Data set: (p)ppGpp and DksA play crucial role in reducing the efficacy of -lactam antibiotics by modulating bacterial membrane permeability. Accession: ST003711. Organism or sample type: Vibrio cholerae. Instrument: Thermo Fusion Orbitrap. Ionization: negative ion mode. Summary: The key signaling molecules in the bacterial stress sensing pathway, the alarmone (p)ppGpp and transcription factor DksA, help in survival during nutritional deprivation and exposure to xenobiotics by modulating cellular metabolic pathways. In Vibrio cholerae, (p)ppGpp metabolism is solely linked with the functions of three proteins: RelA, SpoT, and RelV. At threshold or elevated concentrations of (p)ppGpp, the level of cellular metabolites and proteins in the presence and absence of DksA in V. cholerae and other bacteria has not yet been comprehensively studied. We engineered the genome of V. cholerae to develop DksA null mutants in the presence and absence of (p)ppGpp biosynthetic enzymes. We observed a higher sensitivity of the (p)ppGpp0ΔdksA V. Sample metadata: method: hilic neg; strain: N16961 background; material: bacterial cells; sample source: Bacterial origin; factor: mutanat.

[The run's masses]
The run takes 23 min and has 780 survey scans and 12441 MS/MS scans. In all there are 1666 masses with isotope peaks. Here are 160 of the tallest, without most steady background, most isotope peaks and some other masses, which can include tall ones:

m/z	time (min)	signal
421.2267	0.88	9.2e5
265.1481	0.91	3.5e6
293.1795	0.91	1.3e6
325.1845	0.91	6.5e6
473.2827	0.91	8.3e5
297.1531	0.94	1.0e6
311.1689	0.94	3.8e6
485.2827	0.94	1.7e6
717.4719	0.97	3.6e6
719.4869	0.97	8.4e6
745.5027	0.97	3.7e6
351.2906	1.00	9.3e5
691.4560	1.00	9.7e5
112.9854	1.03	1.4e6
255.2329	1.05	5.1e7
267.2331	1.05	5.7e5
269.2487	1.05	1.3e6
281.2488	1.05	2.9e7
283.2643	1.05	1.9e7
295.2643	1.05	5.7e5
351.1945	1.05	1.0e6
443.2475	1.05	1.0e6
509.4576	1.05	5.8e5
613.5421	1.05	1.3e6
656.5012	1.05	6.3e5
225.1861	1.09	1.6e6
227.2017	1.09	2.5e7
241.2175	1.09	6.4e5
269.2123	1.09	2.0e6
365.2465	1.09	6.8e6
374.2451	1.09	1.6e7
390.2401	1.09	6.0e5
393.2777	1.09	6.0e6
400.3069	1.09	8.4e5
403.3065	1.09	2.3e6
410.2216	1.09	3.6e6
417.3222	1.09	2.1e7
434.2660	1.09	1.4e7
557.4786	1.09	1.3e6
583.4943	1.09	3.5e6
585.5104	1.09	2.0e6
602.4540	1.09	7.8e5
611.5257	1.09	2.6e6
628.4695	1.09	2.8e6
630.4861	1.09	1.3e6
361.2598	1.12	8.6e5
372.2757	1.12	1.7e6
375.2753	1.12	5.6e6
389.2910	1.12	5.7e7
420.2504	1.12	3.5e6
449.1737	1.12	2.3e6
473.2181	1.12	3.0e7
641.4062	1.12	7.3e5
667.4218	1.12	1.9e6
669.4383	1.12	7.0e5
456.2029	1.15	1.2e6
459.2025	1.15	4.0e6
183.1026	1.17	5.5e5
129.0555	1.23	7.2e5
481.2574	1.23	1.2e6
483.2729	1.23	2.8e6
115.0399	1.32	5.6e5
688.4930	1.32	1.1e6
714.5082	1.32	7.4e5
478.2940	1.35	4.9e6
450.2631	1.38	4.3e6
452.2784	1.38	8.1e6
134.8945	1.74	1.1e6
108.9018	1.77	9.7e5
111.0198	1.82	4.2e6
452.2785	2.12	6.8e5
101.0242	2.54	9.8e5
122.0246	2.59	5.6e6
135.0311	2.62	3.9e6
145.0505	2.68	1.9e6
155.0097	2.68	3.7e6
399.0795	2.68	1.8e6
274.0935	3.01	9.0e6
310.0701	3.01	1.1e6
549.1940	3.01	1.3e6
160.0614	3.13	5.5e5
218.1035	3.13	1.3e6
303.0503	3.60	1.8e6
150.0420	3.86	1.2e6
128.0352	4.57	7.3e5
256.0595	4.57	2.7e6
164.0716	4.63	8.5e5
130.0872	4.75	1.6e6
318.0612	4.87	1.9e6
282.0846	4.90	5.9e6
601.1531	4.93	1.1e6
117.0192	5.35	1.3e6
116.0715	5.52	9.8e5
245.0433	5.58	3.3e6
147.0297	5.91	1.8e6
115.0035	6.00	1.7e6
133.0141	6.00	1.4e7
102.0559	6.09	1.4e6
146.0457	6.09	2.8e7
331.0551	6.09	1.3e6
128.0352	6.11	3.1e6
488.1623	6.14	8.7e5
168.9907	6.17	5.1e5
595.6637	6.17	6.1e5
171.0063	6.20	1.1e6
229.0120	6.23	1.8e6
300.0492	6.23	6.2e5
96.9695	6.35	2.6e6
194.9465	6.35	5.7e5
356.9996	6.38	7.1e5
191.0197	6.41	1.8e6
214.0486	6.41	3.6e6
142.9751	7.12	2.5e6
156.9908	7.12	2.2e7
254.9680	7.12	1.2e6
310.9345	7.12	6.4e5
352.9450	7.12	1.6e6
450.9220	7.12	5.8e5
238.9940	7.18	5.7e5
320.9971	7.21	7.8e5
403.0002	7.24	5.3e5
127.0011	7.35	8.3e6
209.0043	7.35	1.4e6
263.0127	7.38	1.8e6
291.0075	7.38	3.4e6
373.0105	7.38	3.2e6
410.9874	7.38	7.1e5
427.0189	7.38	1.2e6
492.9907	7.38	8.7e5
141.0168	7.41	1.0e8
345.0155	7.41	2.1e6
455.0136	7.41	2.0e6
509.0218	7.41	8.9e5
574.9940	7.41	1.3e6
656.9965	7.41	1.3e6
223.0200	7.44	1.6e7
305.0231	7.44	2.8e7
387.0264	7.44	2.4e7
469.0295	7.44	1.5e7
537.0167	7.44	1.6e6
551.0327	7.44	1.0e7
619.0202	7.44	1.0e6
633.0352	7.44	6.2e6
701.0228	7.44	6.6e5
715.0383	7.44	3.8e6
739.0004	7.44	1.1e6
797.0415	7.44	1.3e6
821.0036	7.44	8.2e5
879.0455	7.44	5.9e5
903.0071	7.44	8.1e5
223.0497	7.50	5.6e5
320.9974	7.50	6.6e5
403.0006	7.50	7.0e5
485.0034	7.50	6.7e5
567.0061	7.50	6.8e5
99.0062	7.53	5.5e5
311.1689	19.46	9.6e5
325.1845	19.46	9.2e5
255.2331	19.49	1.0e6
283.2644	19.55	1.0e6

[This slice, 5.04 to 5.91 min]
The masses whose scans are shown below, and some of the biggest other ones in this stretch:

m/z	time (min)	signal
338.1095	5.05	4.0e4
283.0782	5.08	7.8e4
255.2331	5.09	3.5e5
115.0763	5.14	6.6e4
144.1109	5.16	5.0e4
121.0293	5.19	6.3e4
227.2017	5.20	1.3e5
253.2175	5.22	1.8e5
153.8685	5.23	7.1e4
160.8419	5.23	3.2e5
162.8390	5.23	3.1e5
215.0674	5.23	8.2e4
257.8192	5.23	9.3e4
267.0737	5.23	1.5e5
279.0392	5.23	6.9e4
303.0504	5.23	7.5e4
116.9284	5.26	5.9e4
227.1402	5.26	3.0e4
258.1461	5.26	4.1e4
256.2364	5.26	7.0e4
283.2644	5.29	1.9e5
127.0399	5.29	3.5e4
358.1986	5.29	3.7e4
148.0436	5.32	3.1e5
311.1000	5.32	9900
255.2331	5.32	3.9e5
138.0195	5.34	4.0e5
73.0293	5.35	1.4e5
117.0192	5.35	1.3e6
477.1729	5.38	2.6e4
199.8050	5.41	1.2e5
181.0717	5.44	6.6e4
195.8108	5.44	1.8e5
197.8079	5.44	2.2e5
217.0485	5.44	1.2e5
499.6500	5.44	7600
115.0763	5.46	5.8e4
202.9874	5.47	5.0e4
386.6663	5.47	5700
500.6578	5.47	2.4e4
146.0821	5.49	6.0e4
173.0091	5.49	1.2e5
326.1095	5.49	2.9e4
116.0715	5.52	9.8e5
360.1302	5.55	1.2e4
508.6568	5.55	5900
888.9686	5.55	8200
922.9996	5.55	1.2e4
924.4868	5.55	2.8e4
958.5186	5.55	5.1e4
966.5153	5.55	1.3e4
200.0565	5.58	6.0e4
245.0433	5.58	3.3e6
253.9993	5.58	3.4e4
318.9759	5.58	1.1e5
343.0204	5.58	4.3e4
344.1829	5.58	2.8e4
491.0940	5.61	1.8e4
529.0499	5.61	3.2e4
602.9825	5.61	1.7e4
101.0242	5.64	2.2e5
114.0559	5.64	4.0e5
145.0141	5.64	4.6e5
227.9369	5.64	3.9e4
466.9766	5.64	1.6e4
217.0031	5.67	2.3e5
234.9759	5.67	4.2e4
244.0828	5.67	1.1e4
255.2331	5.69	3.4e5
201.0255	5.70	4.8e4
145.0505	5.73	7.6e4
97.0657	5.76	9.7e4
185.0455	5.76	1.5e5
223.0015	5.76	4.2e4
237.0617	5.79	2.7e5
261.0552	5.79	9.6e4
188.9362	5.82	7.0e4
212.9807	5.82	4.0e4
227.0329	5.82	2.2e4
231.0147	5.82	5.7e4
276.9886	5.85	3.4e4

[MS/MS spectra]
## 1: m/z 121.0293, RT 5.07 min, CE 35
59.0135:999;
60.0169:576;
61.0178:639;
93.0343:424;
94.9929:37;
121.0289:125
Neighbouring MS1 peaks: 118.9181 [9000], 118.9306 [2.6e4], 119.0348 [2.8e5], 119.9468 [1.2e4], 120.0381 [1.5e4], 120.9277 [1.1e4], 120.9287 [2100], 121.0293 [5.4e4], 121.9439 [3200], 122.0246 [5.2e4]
C7H5O2-; most likely C7H6O2 as [M-H]-. No structure assigned.

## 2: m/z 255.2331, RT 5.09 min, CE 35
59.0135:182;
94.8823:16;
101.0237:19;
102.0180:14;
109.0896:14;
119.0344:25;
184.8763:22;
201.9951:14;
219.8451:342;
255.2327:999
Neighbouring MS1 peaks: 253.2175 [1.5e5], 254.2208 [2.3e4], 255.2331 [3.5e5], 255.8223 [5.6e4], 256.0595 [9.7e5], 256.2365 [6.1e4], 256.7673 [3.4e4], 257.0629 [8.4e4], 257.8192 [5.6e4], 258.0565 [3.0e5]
C16H31O2-; most likely C16H32O2 as [M-H]-. No structure assigned.

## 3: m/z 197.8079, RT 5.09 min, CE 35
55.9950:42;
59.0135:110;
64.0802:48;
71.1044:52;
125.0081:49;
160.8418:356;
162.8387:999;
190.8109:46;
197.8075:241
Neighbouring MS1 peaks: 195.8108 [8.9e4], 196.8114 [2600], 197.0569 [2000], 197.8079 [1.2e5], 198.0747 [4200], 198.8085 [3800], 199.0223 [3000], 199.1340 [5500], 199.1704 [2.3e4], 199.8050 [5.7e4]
Reads as inorganic or metal-containing ion. Confidence 0.80.

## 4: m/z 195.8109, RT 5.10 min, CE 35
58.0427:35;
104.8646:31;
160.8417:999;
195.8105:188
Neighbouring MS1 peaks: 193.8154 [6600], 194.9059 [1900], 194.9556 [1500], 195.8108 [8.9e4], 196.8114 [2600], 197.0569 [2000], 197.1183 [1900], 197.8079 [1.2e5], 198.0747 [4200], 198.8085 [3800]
Reads as inorganic or metal-containing ion. This scan alone may not settle the call. Confidence 0.78.

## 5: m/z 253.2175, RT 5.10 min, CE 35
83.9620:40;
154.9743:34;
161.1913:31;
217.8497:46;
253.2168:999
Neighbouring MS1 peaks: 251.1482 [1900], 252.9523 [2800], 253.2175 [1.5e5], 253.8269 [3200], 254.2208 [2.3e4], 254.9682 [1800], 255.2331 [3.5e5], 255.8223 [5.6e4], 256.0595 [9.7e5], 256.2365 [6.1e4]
Best ion formula, uncertain: C16H29O2-.

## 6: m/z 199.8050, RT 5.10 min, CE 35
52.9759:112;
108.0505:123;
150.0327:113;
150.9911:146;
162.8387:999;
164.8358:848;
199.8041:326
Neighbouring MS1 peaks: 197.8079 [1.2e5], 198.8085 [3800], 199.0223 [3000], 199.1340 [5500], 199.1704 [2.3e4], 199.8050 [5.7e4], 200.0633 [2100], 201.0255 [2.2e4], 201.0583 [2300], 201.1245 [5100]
Reads as inorganic or metal-containing ion. Confidence 0.65.

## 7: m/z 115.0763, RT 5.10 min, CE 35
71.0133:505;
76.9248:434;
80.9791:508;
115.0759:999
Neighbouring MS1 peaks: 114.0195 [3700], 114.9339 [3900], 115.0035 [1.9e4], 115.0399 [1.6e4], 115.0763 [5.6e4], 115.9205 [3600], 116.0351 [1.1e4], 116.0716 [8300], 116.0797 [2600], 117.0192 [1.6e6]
Composition C6H11O2-; not identified further. This scan alone may not settle the call.

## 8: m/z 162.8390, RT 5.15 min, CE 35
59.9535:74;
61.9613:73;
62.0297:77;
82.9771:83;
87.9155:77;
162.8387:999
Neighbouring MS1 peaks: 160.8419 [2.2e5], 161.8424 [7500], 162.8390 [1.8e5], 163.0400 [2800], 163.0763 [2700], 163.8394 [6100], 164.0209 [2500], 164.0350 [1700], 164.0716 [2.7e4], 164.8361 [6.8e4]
Reads as inorganic or metal-containing ion. Confidence 0.65.

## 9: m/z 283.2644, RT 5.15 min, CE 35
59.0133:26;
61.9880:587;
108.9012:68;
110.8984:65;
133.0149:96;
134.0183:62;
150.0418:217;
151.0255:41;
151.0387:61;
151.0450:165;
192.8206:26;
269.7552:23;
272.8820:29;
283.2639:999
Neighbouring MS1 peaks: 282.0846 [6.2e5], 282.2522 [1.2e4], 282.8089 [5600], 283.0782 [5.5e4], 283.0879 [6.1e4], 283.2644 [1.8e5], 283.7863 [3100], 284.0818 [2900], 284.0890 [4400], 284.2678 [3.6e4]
Best ion formula, uncertain: C18H35O2-.

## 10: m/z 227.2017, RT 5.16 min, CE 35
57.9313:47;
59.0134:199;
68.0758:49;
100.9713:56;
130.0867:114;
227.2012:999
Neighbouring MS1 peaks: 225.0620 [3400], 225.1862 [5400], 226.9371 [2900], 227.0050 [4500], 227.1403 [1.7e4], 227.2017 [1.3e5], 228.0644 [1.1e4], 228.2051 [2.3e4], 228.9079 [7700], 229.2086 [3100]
C14H27O2-; most likely C14H28O2 as [M-H]-. No structure assigned.

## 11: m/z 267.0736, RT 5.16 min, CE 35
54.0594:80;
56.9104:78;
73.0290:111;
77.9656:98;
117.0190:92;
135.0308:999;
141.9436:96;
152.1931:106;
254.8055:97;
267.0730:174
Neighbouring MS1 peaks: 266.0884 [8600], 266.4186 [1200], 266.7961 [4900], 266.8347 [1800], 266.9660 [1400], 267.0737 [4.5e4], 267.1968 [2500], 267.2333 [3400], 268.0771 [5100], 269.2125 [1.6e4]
C10H11N4O5-; most likely C10H12N4O5 as [M-H]-. No structure assigned. Confidence 0.86.
Peaks: 267.0730: C10H11N4O5- (precursor) | 135.0308: C5H3N4O- | 117.0190: C4H5O4- | 73.0290: C3H5O2-
Possible structures for C10H12N4O5 [M-H]- (probability): 0.45 Inosine, O=c1nc[nH]c2c1ncn2C1OC(CO)C(O)C1O | 0.14 Allopurinol riboside, OCC1OC(n2ncc3c(O)ncnc32)C(O)C1O | 0.41 something else

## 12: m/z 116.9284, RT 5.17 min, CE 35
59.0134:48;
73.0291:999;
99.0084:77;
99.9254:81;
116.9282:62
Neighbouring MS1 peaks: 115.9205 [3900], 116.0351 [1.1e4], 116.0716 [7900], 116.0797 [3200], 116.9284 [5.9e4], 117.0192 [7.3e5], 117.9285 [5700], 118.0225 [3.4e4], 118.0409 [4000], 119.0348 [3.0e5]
Unknown. The spectrum may be mixed.

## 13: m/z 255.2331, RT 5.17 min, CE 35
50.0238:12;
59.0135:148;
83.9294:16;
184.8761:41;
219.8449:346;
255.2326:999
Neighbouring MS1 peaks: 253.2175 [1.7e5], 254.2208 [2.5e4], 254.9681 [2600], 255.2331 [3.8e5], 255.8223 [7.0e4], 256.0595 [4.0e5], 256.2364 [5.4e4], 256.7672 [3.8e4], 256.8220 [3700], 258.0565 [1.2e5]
C16H31O2-; most likely C16H32O2 as [M-H]-. No structure assigned.

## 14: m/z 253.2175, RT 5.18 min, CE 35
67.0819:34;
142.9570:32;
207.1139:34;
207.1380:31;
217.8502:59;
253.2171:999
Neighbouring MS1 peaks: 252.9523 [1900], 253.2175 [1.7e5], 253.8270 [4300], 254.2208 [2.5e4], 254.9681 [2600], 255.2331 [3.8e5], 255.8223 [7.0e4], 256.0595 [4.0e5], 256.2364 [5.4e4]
Best ion formula, uncertain: C16H29O2-.

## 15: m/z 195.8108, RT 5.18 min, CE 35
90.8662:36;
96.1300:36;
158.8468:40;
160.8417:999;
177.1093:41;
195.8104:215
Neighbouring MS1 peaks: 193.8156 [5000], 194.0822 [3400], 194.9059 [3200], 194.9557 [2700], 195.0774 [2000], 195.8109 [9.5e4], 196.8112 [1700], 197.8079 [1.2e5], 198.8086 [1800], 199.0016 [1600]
Reads as inorganic or metal-containing ion. Confidence 0.65.

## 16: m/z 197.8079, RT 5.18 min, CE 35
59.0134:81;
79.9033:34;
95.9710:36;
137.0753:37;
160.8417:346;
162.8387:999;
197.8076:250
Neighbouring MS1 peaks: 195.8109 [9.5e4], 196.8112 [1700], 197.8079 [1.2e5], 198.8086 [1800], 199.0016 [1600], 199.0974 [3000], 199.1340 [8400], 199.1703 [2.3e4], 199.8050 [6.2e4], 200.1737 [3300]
Reads as inorganic or metal-containing ion. Confidence 0.80.

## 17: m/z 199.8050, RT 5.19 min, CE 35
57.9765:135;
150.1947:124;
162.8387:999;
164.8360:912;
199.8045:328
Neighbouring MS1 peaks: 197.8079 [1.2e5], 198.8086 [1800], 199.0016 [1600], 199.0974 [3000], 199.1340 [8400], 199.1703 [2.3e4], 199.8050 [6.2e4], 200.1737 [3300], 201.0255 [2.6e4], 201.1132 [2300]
Reads as inorganic or metal-containing ion. This scan alone may not settle the call. Confidence 0.78.

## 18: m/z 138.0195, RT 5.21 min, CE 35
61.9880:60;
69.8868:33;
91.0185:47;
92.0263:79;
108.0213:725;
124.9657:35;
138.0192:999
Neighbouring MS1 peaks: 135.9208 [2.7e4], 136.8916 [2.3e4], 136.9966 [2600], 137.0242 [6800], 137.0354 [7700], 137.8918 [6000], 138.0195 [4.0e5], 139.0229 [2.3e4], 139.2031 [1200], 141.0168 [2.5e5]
C6H4NO3-; most likely C6H5NO3 as [M-H]-. No structure assigned.

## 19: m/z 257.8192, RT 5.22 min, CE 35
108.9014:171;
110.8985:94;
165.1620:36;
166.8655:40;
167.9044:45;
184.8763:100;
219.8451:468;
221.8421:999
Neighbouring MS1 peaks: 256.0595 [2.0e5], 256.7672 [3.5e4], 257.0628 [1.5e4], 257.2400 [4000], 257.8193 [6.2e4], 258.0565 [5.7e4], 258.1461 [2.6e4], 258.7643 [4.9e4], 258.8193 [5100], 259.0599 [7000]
Reads as inorganic or metal-containing ion. Confidence 0.80. The spectrum may be mixed.

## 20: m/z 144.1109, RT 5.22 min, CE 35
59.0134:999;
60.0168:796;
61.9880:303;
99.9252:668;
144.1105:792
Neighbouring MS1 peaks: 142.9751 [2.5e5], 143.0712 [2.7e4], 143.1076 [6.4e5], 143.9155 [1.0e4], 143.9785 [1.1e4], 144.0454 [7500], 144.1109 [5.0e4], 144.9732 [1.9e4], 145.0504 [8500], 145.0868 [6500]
Composition C8H15O2-; not identified further. What was isolated is the M+1 isotope of that ion.

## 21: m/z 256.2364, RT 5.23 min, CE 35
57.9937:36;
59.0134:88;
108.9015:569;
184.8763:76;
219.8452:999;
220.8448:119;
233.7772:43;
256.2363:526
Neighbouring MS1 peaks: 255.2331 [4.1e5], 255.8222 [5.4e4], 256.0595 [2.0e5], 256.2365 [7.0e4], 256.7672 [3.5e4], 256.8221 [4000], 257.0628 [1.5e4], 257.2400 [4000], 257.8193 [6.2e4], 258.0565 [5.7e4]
Composition C16H31O2-; not identified further. What was isolated is the M+1 isotope of that ion. The spectrum may be mixed.

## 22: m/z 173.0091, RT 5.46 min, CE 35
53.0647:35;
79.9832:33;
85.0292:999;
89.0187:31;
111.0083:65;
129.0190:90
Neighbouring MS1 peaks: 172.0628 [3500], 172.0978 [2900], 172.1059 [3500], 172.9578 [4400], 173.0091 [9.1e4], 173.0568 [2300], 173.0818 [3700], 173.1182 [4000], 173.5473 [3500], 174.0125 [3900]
Composition C6H5O6-; not identified further. Confidence 1.00.
Peaks: 129.0190: C5H5O4- (loss of CO2) | 111.0083: C5H3O3- (loss of CH2O3) | 85.0292: C4H5O2- (loss of C2O4)

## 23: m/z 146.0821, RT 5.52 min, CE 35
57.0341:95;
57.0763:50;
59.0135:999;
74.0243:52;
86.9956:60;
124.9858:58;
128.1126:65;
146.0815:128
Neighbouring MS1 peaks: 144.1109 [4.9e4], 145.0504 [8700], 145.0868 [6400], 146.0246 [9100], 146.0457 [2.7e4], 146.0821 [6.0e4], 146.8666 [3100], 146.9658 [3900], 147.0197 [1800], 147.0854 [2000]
C6H12NO3-; most likely C6H13NO3 as [M-H]-. No structure assigned. Confidence 0.84.
Peaks: 146.0815: C6H12NO3- (precursor) | 74.0243: C2H4NO2- (loss of C4H8O) | 59.0135: C2H3O2- (loss of C4H9NO) | 57.0341: C3H5O- (loss of C3H7NO2)

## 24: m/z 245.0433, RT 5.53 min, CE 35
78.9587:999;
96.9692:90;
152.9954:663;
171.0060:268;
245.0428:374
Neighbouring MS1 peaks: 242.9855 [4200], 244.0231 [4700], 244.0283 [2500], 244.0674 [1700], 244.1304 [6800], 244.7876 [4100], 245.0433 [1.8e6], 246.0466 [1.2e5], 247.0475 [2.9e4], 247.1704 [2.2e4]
Composition C6H14O8P-; not identified further. Confidence 1.00.
Peaks: 245.0428: C6H14O8P- (precursor) | 171.0060: C3H8O6P- (loss of C3H6O2) | 152.9954: C3H6O5P- (loss of C3H8O3) | 96.9692: H2O4P- | 78.9587: O3P-

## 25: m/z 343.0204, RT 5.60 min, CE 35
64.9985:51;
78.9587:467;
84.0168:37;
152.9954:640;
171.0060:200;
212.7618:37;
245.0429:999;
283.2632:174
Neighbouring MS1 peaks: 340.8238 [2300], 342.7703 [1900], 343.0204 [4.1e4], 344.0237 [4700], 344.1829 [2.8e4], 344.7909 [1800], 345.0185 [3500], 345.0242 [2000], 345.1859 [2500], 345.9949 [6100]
Level 4: C6H17O12P2-.
Peaks: 245.0429: C6H14O8P- (loss of H3PO4) | 171.0060: C3H8O6P- | 152.9954: C3H6O5P- | 78.9587: O3P-

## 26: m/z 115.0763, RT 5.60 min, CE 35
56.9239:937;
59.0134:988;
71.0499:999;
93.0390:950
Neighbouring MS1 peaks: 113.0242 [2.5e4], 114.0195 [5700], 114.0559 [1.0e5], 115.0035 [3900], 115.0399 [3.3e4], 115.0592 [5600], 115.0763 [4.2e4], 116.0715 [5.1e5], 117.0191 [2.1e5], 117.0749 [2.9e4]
Composition C6H11O2-; not identified further. Confidence 0.94.
Peaks: 71.0499: C4H7O- (loss of C2H4O) | 59.0134: C2H3O2- (loss of C4H8)

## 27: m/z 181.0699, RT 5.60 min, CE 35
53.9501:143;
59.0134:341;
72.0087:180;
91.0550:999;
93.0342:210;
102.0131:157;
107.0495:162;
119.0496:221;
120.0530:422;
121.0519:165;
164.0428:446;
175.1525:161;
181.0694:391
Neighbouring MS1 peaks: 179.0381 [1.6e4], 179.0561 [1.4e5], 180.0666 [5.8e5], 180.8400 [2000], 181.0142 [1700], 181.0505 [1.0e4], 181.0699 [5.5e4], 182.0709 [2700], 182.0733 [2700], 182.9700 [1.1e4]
Best ion formula, uncertain: C9H10NO3-. Confidence 0.87. Likely class: Carboxylic acids and derivatives. What was isolated is the M+1 isotope of that ion.

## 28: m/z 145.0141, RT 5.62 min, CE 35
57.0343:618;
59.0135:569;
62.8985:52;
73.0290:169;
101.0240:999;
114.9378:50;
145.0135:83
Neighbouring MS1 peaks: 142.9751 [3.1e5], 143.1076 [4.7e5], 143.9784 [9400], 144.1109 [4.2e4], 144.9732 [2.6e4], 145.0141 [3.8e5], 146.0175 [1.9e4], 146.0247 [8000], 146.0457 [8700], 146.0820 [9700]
C5H5O5-; most likely C5H6O5 as [M-H]-. No structure assigned. Confidence 0.98.
Peaks: 145.0135: C5H5O5- (precursor) | 101.0240: C4H5O3- (loss of CO2) | 73.0290: C3H5O2- (loss of C2O3) | 59.0135: C2H3O2- (loss of C3H2O3) | 57.0343: C3H5O- (loss of C2O4)
Possible structures for C5H6O5 [M-H]- (probability): 0.50 Alpha-ketoglutaric acid, O=C(O)CCC(=O)C(=O)O | 0.20 Acetonedicarboxylic acid, O=C(O)CC(=O)CC(=O)O | 0.30 something else

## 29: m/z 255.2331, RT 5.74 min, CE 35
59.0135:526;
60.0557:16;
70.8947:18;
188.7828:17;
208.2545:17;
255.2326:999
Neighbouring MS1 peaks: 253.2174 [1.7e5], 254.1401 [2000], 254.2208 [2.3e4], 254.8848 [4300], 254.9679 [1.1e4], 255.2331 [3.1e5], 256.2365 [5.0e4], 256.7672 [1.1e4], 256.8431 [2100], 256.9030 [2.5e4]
Composition C16H31O2-; not identified further. Confidence 0.95.
Peaks: 255.2326: C16H31O2- (precursor) | 59.0135: C2H3O2-
Possible structures for C16H32O2 [M-H]- (probability): 0.07 tetradecan-2-yl acetate, CCCCCCCCCCCCC(C)OC(C)=O | 0.05 Tetradecyl acetate, CCCCCCCCCCCCCCOC(C)=O | 0.04 tetradecan-7-yl acetate, CCCCCCCC(CCCCCC)OC(C)=O | 0.03 tetradecan-6-yl acetate, CCCCCCCCC(CCCCC)OC(C)=O | 0.81 something else

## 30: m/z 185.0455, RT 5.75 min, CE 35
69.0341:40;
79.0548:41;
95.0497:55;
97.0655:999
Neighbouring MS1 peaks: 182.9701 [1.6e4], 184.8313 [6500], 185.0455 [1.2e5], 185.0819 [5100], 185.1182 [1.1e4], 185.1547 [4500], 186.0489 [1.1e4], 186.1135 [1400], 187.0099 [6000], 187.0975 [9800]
C8H9O5-; most likely C8H10O5 as [M-H]-. No structure assigned. Confidence 0.97.
Peaks: 97.0655: C6H9O- (loss of C2O4) | 95.0497: C6H7O- (loss of C2H2O4) | 79.0548: C6H7- | 69.0341: C4H5O-
Possible structures for C8H10O5 [M-H]- (probability): 0.10 3-(2-hydroxy-4-methyl-5-oxo-2H-furan-3-yl)propanoic acid, CC1=C(CCC(=O)O)C(O)OC1=O | 0.90 something else

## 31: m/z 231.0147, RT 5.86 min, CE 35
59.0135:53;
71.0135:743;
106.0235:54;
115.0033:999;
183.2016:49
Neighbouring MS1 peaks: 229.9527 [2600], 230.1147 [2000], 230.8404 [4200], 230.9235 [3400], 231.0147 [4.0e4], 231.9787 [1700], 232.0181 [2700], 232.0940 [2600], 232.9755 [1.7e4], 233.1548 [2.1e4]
Composition C8H7O8-; not identified further. Confidence 1.00.
Peaks: 115.0033: C4H3O4- | 71.0135: C3H3O2- | 59.0135: C2H3O2-

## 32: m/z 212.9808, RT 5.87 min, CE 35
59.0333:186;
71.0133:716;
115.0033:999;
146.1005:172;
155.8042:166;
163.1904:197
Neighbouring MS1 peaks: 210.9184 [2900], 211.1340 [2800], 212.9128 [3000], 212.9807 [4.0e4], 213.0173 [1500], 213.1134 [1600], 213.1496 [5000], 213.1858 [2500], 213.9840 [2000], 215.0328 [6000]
Best ion formula, uncertain: C4H6O8P-. Confidence 0.66.
Peaks: 115.0033: C4H3O4- (loss of H3PO4) | 71.0133: C3H3O2-
Possible structures for C3H5O6P [M+HCOO]- (probability): 0.11 Phosphoenolpyruvate, C=C(OP(=O)(O)O)C(=O)O | 0.89 something else

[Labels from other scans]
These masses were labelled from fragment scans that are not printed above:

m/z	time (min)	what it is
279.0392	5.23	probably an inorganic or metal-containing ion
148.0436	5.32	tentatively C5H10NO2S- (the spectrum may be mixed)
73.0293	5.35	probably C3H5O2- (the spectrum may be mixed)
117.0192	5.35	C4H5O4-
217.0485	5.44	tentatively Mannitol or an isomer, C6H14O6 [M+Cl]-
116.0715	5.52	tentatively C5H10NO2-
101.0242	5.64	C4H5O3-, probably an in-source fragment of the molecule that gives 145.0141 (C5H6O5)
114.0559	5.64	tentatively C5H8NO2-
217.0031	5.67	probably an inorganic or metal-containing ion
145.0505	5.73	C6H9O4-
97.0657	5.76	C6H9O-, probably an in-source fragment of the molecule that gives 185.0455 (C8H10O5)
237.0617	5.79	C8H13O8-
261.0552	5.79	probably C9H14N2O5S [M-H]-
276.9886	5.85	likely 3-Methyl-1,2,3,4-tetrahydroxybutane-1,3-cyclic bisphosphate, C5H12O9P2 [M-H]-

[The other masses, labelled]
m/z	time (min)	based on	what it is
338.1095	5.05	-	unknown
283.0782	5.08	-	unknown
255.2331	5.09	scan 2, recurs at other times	probably C16H32O2 [M-H]- (perhaps background, or a peak's tail)
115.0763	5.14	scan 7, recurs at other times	probably C6H11O2- (perhaps background, or a peak's tail)
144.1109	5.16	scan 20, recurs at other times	perhaps an isotope peak of C8H15O2- (perhaps background, or a peak's tail)
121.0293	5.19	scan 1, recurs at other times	probably C7H6O2 [M-H]- (perhaps background, or a peak's tail)
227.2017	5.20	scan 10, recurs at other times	probably C14H28O2 [M-H]- (perhaps background, or a peak's tail)
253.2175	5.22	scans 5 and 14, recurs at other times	tentatively C16H29O2- (perhaps background, or a peak's tail)
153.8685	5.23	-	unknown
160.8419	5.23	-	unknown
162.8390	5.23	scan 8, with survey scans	probably an isotope peak of 160.8419
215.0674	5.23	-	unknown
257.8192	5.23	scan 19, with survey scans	probably an isotope peak of 255.8222
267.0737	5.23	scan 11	probably C10H12N4O5 [M-H]-
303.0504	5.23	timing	probably [M+Cl]- of the molecule that gives 267.0737 (C10H12N4O5)
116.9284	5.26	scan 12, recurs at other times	unknown (perhaps background, or a peak's tail)
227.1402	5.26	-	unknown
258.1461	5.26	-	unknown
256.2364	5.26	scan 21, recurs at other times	perhaps an isotope peak of C16H31O2- (perhaps background, or a peak's tail)
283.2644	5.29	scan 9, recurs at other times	tentatively C18H35O2- (perhaps background, or a peak's tail)
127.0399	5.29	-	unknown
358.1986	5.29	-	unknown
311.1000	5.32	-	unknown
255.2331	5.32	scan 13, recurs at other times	probably C16H32O2 [M-H]- (perhaps background, or a peak's tail)
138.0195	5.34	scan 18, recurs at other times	probably C6H5NO3 [M-H]- (perhaps background, or a peak's tail)
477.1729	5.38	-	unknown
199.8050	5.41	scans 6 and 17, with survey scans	probably an isotope peak of 197.8079
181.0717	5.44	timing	probably [M-H]- of the molecule that gives 217.0485 (tentatively Mannitol or an isomer)
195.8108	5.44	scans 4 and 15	probably an inorganic or metal-containing ion
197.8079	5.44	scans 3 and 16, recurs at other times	probably an inorganic or metal-containing ion (perhaps background, or a peak's tail)
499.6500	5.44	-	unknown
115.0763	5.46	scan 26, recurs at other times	C6H11O2- (perhaps background, or a peak's tail)
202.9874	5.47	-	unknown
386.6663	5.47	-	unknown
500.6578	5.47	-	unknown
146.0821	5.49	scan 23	probably C6H13NO3 [M-H]-
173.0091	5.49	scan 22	C6H5O6-
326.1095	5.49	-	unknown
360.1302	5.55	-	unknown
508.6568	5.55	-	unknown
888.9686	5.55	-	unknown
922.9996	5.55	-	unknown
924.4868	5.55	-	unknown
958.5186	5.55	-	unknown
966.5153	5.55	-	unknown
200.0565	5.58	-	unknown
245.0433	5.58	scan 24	C6H14O8P-
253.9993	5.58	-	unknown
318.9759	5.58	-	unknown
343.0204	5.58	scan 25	C6H17O12P2-
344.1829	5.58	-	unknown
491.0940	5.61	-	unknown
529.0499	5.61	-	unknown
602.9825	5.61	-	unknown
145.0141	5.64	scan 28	probably C5H6O5 [M-H]-
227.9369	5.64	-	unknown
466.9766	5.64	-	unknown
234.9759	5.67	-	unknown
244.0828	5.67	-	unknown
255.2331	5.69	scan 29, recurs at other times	C16H31O2- (perhaps background, or a peak's tail)
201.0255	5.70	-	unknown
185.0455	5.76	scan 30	probably C8H10O5 [M-H]-
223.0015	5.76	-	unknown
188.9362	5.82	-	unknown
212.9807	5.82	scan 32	tentatively C4H6O8P-
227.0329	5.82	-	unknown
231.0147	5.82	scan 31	C8H7O8-

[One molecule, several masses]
- At 5.23 min, 2 masses probably come from one molecule, C10H12N4O5: 267.0737 [M-H]- and 303.0504 [M+Cl]-.
- At 5.44 min, 2 masses probably come from one molecule, tentatively Mannitol or an isomer (C6H14O6): 217.0485 [M+Cl]- and 181.0717 [M-H]-.
- At 5.64 min, 2 masses probably come from one molecule, C5H6O5: 145.0141 [M-H]- and 101.0242 fragment.
- At 5.76 min, 2 masses probably come from one molecule, C8H10O5: 185.0455 [M-H]- and 97.0657 fragment.